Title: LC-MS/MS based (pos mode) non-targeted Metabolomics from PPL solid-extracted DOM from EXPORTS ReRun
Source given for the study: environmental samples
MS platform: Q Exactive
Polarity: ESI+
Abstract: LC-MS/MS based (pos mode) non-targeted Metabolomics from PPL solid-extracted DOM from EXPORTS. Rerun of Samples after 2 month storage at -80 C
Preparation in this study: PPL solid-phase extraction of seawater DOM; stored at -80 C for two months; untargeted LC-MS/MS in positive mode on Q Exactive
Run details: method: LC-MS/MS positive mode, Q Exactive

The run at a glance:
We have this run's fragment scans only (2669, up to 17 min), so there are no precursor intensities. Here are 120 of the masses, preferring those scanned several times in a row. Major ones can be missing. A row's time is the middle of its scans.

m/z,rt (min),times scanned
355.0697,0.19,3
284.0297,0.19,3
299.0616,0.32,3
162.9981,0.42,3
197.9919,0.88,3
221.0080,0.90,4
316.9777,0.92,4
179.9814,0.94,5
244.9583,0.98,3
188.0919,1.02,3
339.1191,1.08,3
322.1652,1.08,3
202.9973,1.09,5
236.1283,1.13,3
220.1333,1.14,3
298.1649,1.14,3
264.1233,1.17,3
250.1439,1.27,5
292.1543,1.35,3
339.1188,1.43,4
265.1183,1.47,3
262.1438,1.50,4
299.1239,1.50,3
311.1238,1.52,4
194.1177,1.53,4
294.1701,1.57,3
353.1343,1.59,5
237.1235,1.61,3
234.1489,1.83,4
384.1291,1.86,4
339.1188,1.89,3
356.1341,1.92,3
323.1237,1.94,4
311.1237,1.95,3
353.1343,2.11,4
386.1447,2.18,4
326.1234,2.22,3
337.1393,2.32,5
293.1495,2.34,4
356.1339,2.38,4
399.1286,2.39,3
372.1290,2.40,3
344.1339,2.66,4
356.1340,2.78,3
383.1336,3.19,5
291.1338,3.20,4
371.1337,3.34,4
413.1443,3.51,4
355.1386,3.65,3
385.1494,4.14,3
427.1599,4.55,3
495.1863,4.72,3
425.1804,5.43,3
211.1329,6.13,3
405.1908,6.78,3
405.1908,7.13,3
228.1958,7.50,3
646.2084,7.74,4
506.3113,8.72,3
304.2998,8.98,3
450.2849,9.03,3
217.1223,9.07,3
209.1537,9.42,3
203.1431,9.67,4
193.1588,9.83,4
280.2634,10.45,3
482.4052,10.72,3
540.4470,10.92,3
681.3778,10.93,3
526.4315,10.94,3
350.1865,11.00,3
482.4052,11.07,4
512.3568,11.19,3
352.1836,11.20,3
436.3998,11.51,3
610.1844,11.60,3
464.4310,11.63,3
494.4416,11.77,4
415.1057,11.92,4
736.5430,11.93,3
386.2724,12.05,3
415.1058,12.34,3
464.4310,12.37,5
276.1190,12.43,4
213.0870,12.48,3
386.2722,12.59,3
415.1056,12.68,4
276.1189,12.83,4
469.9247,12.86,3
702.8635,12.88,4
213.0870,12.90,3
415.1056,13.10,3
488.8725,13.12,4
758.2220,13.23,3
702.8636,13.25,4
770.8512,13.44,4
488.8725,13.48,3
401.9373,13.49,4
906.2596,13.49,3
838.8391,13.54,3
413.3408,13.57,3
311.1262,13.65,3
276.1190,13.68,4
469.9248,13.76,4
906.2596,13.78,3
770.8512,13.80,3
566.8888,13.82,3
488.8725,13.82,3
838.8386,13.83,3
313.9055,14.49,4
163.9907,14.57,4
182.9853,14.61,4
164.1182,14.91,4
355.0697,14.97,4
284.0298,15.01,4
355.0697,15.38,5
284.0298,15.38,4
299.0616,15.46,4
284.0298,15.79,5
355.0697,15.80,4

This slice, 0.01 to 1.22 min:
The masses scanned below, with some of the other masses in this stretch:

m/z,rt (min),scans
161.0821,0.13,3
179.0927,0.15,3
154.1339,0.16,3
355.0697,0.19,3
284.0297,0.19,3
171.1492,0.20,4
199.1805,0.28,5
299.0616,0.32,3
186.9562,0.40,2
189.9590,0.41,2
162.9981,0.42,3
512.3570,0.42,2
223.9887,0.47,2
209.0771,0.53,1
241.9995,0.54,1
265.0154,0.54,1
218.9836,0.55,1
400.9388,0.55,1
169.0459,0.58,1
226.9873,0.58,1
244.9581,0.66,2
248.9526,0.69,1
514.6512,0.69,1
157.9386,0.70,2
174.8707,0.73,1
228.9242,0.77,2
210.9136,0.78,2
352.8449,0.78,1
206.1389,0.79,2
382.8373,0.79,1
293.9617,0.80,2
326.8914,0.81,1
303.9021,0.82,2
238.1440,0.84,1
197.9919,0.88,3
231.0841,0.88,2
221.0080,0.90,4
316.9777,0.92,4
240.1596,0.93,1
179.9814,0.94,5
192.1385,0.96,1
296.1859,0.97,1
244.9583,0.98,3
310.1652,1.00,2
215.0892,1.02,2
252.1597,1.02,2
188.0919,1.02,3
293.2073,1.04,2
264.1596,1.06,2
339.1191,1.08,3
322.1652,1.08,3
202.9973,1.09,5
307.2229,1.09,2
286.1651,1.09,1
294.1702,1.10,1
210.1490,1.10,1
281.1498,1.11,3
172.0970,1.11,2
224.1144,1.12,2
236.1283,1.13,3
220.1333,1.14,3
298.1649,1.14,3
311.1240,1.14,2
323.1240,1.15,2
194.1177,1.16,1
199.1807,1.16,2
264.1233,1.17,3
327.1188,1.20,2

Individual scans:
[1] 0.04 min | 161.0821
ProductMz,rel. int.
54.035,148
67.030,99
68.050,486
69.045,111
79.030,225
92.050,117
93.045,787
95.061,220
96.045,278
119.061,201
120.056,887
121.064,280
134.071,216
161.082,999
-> Composition C8H9N4+; not identified further. (p = 1.00)

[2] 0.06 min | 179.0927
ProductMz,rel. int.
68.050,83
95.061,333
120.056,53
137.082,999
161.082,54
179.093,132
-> Composition C8H11N4O+; not identified further. (p = 1.00)

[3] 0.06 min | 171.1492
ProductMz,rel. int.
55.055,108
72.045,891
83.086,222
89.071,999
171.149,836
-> C9H19N2O+; most likely C9H18N2O as [M+H]+. No structure assigned. (p = 0.91).
Ranked candidates for C9H18N2O [M+H]+:
- 3-Cyclohexyl-1,1-dimethylurea, CN(C)C(=O)NC1CCCCC1, p=0.14
- none of these, p=0.86

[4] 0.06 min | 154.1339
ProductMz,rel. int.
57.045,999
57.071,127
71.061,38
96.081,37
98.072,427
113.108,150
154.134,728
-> C8H16N3+; most likely C8H15N3 as [M+H]+. No structure assigned. (p = 0.90)

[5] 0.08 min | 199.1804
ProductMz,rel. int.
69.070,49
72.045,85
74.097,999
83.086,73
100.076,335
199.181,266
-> C11H23N2O+; most likely C11H22N2O as [M+H]+. No structure assigned. (p = 0.96).
Ranked candidates for C11H22N2O [M+H]+:
- 3-cyclohexyl-1,1-diethylurea, CCN(CC)C(=O)NC1CCCCC1, p=0.20
- none of these, p=0.80

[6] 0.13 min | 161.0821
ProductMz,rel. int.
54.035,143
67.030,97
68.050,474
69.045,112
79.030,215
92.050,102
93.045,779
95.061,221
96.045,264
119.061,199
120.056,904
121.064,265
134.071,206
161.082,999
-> Composition C8H9N4+; not identified further. (p = 1.00)

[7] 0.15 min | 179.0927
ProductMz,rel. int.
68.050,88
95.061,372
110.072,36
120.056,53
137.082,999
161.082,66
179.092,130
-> Composition C8H11N4O+; not identified further. (p = 1.00)

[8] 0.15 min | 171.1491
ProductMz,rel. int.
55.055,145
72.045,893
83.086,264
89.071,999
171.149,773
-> C9H19N2O+; most likely C9H18N2O as [M+H]+. No structure assigned. (p = 0.90).
Ranked candidates for C9H18N2O [M+H]+:
- 3-Cyclohexyl-1,1-dimethylurea, CN(C)C(=O)NC1CCCCC1, p=0.14
- none of these, p=0.86

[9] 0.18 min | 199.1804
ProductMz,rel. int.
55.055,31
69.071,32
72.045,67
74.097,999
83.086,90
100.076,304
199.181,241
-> C11H23N2O+; most likely C11H22N2O as [M+H]+. No structure assigned. (p = 0.96).
Ranked candidates for C11H22N2O [M+H]+:
- 3-cyclohexyl-1,1-diethylurea, CCN(CC)C(=O)NC1CCCCC1, p=0.20
- none of these, p=0.80

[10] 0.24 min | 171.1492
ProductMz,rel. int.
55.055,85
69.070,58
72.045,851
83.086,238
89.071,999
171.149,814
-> C9H19N2O+; most likely C9H18N2O as [M+H]+. No structure assigned. (p = 0.90).
Ranked candidates for C9H18N2O [M+H]+:
- 3-Cyclohexyl-1,1-dimethylurea, CN(C)C(=O)NC1CCCCC1, p=0.14
- none of these, p=0.86

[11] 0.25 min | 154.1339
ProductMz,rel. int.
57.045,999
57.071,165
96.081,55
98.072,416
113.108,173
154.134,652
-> C8H16N3+; most likely C8H15N3 as [M+H]+. No structure assigned. (p = 0.91)

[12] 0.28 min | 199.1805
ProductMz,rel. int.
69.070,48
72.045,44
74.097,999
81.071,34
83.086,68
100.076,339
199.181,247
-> C11H23N2O+; most likely C11H22N2O as [M+H]+. No structure assigned. (p = 0.96). Likely class: Organic carbonic acids and derivatives.
Ranked candidates for C11H22N2O [M+H]+:
- 3-cyclohexyl-1,1-diethylurea, CCN(CC)C(=O)NC1CCCCC1, p=0.20
- none of these, p=0.80

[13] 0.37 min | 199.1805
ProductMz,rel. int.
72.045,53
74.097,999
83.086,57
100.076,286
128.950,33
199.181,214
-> C11H23N2O+; most likely C11H22N2O as [M+H]+. No structure assigned. (p = 0.96).
Ranked candidates for C11H22N2O [M+H]+:
- 3-cyclohexyl-1,1-diethylurea, CCN(CC)C(=O)NC1CCCCC1, p=0.20
- none of these, p=0.80

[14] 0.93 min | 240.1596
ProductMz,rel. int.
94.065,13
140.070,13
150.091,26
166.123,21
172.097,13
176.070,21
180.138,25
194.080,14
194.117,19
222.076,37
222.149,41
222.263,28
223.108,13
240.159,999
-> Composition C13H22NO3+; not identified further. (p = 0.95)

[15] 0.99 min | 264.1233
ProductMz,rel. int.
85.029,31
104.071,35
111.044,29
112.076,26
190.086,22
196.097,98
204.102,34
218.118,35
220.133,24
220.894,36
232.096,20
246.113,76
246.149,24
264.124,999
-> Composition C14H18NO4+; not identified further. (p = 0.96)

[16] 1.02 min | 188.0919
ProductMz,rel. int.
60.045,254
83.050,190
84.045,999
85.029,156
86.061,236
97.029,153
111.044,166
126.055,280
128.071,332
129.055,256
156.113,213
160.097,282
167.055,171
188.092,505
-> Composition C8H14NO4+; not identified further. (p = 1.00)

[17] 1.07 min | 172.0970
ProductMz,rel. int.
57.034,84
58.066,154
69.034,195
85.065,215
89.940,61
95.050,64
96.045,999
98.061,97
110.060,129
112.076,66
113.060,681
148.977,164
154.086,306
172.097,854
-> Composition C8H14NO3+; not identified further. (p = 0.99)

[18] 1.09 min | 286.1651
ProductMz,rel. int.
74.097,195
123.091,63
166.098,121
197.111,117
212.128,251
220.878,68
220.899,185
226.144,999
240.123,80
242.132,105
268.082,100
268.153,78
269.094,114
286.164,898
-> Ion formula probably C14H24NO5+. (p = 0.80).
Ranked candidates for C14H23NO5 [M+H]+:
- CCOC(=O)C1CC2CC(O)CCC2CN1C(=O)OC, p=0.31
- CC(C)C(NC(=O)CC1(CC(=O)O)CCCC1)C(=O)O, p=0.04
- none of these, p=0.65

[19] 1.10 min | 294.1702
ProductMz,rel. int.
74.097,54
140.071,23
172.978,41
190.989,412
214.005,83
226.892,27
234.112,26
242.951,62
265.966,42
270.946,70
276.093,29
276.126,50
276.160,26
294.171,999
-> Ion formula probably C16H24NO4+. A better scan would help confirm this.

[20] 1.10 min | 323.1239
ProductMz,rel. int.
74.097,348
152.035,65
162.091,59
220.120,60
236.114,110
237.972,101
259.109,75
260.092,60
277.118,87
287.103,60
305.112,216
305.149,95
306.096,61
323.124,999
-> Composition C15H19N2O6+; not identified further. (p = 0.96)

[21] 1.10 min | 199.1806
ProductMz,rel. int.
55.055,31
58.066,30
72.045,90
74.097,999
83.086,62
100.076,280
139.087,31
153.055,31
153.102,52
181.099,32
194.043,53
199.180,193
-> C11H23N2O+; most likely C11H22N2O as [M+H]+. No structure assigned. (p = 0.94).
Ranked candidates for C11H22N2O [M+H]+:
- 3-cyclohexyl-1,1-diethylurea, CCN(CC)C(=O)NC1CCCCC1, p=0.20
- none of these, p=0.80

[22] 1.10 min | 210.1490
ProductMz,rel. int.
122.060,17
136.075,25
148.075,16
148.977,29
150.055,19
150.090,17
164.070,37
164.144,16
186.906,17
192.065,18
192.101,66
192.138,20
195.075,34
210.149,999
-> C12H20NO2+; most likely C12H19NO2 as [M+H]+. No structure assigned.

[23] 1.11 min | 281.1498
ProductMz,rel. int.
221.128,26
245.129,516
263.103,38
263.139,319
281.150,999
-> Composition C14H21N2O4+; not identified further. (p = 0.99).
Ranked candidates for C14H20N2O4 [M+H]+:
- NCCCC(NC(Cc1ccccc1)C(=O)O)C(=O)O, p=0.16
- 2,5-bis(propylamino)terephthalic acid, CCCNc1cc(C(=O)O)c(NCCC)cc1C(=O)O, p=0.09
- none of these, p=0.75

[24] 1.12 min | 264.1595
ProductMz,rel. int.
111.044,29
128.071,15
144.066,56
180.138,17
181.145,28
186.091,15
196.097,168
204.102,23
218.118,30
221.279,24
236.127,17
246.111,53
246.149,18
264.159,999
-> Composition C15H22NO3+; not identified further. (p = 0.95)

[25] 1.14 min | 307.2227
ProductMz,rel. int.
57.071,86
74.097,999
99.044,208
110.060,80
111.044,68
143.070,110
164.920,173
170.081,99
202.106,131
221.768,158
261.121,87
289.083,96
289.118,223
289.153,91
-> By mass alone: 99.044 C5H7O2+, 74.097 C4H12N+.

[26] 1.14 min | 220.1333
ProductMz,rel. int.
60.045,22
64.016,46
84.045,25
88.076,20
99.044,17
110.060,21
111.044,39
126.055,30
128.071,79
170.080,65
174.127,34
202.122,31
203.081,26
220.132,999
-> C13H18NO2+; most likely C13H17NO2 as [M+H]+. No structure assigned.

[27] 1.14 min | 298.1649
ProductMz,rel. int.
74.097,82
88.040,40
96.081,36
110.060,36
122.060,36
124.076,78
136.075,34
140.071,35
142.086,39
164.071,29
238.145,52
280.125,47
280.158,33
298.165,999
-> Composition C15H24NO5+; not identified further. (p = 0.96)

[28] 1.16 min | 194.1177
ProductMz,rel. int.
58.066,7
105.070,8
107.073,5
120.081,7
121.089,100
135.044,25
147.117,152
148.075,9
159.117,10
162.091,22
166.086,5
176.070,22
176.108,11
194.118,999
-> Composition C11H16NO2+; not identified further.

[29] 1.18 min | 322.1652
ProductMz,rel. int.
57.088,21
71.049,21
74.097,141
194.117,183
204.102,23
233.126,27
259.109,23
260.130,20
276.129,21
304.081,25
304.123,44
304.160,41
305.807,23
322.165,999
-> Ion formula probably C17H24NO5+. A better scan would help confirm this. (p = 0.79)

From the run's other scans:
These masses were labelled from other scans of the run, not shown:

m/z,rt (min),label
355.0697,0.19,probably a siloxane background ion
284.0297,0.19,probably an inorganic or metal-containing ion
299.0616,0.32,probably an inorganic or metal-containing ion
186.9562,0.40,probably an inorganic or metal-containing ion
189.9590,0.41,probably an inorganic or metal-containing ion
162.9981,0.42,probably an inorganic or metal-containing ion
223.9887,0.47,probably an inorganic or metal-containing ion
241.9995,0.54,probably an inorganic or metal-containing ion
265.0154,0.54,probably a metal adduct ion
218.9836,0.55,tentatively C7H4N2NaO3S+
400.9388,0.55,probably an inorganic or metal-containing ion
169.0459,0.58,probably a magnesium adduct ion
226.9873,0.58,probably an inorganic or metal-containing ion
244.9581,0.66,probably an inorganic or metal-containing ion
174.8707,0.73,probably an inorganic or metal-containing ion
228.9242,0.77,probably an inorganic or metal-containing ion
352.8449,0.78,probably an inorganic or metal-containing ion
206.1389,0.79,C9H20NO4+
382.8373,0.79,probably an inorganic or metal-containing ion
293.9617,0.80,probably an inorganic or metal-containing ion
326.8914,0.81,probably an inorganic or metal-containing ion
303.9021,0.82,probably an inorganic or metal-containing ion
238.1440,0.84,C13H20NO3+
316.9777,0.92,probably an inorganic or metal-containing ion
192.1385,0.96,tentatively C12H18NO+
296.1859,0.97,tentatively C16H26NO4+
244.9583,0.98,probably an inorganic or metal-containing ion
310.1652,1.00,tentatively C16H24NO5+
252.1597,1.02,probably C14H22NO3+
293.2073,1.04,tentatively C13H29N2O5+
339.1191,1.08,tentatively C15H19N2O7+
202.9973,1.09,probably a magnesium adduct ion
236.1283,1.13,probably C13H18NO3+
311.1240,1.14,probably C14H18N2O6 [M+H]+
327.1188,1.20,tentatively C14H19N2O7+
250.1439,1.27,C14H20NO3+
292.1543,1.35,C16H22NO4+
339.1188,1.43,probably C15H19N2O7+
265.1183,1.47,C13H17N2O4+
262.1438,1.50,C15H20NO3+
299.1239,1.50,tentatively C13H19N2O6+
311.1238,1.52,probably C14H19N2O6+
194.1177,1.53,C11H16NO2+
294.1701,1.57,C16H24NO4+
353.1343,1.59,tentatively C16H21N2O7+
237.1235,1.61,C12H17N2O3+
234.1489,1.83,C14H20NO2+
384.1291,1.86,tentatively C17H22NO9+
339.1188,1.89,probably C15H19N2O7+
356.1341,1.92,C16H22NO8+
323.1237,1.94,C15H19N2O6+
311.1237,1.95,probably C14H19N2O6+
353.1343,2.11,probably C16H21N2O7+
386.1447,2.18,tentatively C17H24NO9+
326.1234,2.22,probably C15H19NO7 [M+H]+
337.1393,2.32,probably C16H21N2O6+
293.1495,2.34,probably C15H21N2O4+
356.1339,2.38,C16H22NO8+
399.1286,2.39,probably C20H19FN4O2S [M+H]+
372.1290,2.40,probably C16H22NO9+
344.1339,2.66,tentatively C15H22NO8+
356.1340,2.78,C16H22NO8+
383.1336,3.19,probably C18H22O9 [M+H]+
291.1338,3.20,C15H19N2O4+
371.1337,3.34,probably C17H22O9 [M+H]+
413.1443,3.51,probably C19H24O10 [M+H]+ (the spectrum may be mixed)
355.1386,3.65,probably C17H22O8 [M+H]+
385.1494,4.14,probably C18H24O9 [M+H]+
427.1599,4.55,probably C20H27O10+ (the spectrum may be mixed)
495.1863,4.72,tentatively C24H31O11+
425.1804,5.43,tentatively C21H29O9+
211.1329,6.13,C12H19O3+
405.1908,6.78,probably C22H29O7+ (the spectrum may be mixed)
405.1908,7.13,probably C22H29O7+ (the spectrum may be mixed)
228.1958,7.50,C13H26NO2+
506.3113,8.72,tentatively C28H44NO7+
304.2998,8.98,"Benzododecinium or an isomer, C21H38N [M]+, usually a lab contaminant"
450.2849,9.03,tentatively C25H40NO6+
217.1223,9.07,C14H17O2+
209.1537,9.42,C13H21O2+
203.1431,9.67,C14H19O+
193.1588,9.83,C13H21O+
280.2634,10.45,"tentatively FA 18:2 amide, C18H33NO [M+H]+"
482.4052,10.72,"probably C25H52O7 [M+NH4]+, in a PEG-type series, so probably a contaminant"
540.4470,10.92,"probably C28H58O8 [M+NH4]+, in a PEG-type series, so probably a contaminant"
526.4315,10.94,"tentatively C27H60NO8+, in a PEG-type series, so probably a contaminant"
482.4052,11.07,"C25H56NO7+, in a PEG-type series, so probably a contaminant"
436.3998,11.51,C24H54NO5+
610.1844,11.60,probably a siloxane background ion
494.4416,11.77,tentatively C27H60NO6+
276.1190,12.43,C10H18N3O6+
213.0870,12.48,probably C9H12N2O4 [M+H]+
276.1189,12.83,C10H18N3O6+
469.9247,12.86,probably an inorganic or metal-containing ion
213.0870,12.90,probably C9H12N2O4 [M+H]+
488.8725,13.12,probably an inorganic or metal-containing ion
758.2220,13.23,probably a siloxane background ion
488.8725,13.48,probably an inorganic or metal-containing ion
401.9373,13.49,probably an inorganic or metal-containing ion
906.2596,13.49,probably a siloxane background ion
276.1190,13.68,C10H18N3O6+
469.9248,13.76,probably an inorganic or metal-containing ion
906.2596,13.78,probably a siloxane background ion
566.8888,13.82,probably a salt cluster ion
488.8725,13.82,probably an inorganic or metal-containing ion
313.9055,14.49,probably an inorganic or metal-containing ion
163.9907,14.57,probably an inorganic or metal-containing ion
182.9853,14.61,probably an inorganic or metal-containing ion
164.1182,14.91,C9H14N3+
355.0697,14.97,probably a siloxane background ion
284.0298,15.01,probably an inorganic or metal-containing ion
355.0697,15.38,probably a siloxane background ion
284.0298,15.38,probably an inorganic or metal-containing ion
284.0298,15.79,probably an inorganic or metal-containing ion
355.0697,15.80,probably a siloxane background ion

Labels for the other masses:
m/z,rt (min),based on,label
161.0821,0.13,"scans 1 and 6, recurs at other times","C8H9N4+ (perhaps background, or a peak's tail)"
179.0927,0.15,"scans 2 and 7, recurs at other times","C8H11N4O+ (perhaps background, or a peak's tail)"
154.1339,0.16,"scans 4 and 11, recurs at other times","probably C8H15N3 [M+H]+ (perhaps background, or a peak's tail)"
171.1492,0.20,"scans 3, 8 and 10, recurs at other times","probably C9H18N2O [M+H]+ (perhaps background, or a peak's tail)"
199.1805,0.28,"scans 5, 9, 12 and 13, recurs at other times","probably C11H22N2O [M+H]+ (perhaps background, or a peak's tail)"
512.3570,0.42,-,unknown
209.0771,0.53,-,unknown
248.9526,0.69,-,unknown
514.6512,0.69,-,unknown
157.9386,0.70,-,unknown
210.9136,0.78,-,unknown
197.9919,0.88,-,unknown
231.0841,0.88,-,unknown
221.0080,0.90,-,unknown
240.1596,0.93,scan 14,C13H22NO3+
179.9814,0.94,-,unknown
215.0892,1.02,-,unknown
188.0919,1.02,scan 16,C8H14NO4+
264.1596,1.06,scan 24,C15H22NO3+
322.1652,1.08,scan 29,tentatively C17H24NO5+
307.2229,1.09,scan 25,unknown
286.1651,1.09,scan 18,tentatively C14H24NO5+
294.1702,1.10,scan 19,tentatively C16H24NO4+
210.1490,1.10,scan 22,probably C12H19NO2 [M+H]+
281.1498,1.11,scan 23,C14H21N2O4+
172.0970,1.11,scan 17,C8H14NO3+
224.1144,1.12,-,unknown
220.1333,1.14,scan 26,probably C13H17NO2 [M+H]+
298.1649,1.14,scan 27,C15H24NO5+
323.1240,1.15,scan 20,C15H19N2O6+
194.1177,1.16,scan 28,probably C11H16NO2+
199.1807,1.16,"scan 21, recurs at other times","probably C11H22N2O [M+H]+ (perhaps background, or a peak's tail)"
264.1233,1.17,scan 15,C14H18NO4+
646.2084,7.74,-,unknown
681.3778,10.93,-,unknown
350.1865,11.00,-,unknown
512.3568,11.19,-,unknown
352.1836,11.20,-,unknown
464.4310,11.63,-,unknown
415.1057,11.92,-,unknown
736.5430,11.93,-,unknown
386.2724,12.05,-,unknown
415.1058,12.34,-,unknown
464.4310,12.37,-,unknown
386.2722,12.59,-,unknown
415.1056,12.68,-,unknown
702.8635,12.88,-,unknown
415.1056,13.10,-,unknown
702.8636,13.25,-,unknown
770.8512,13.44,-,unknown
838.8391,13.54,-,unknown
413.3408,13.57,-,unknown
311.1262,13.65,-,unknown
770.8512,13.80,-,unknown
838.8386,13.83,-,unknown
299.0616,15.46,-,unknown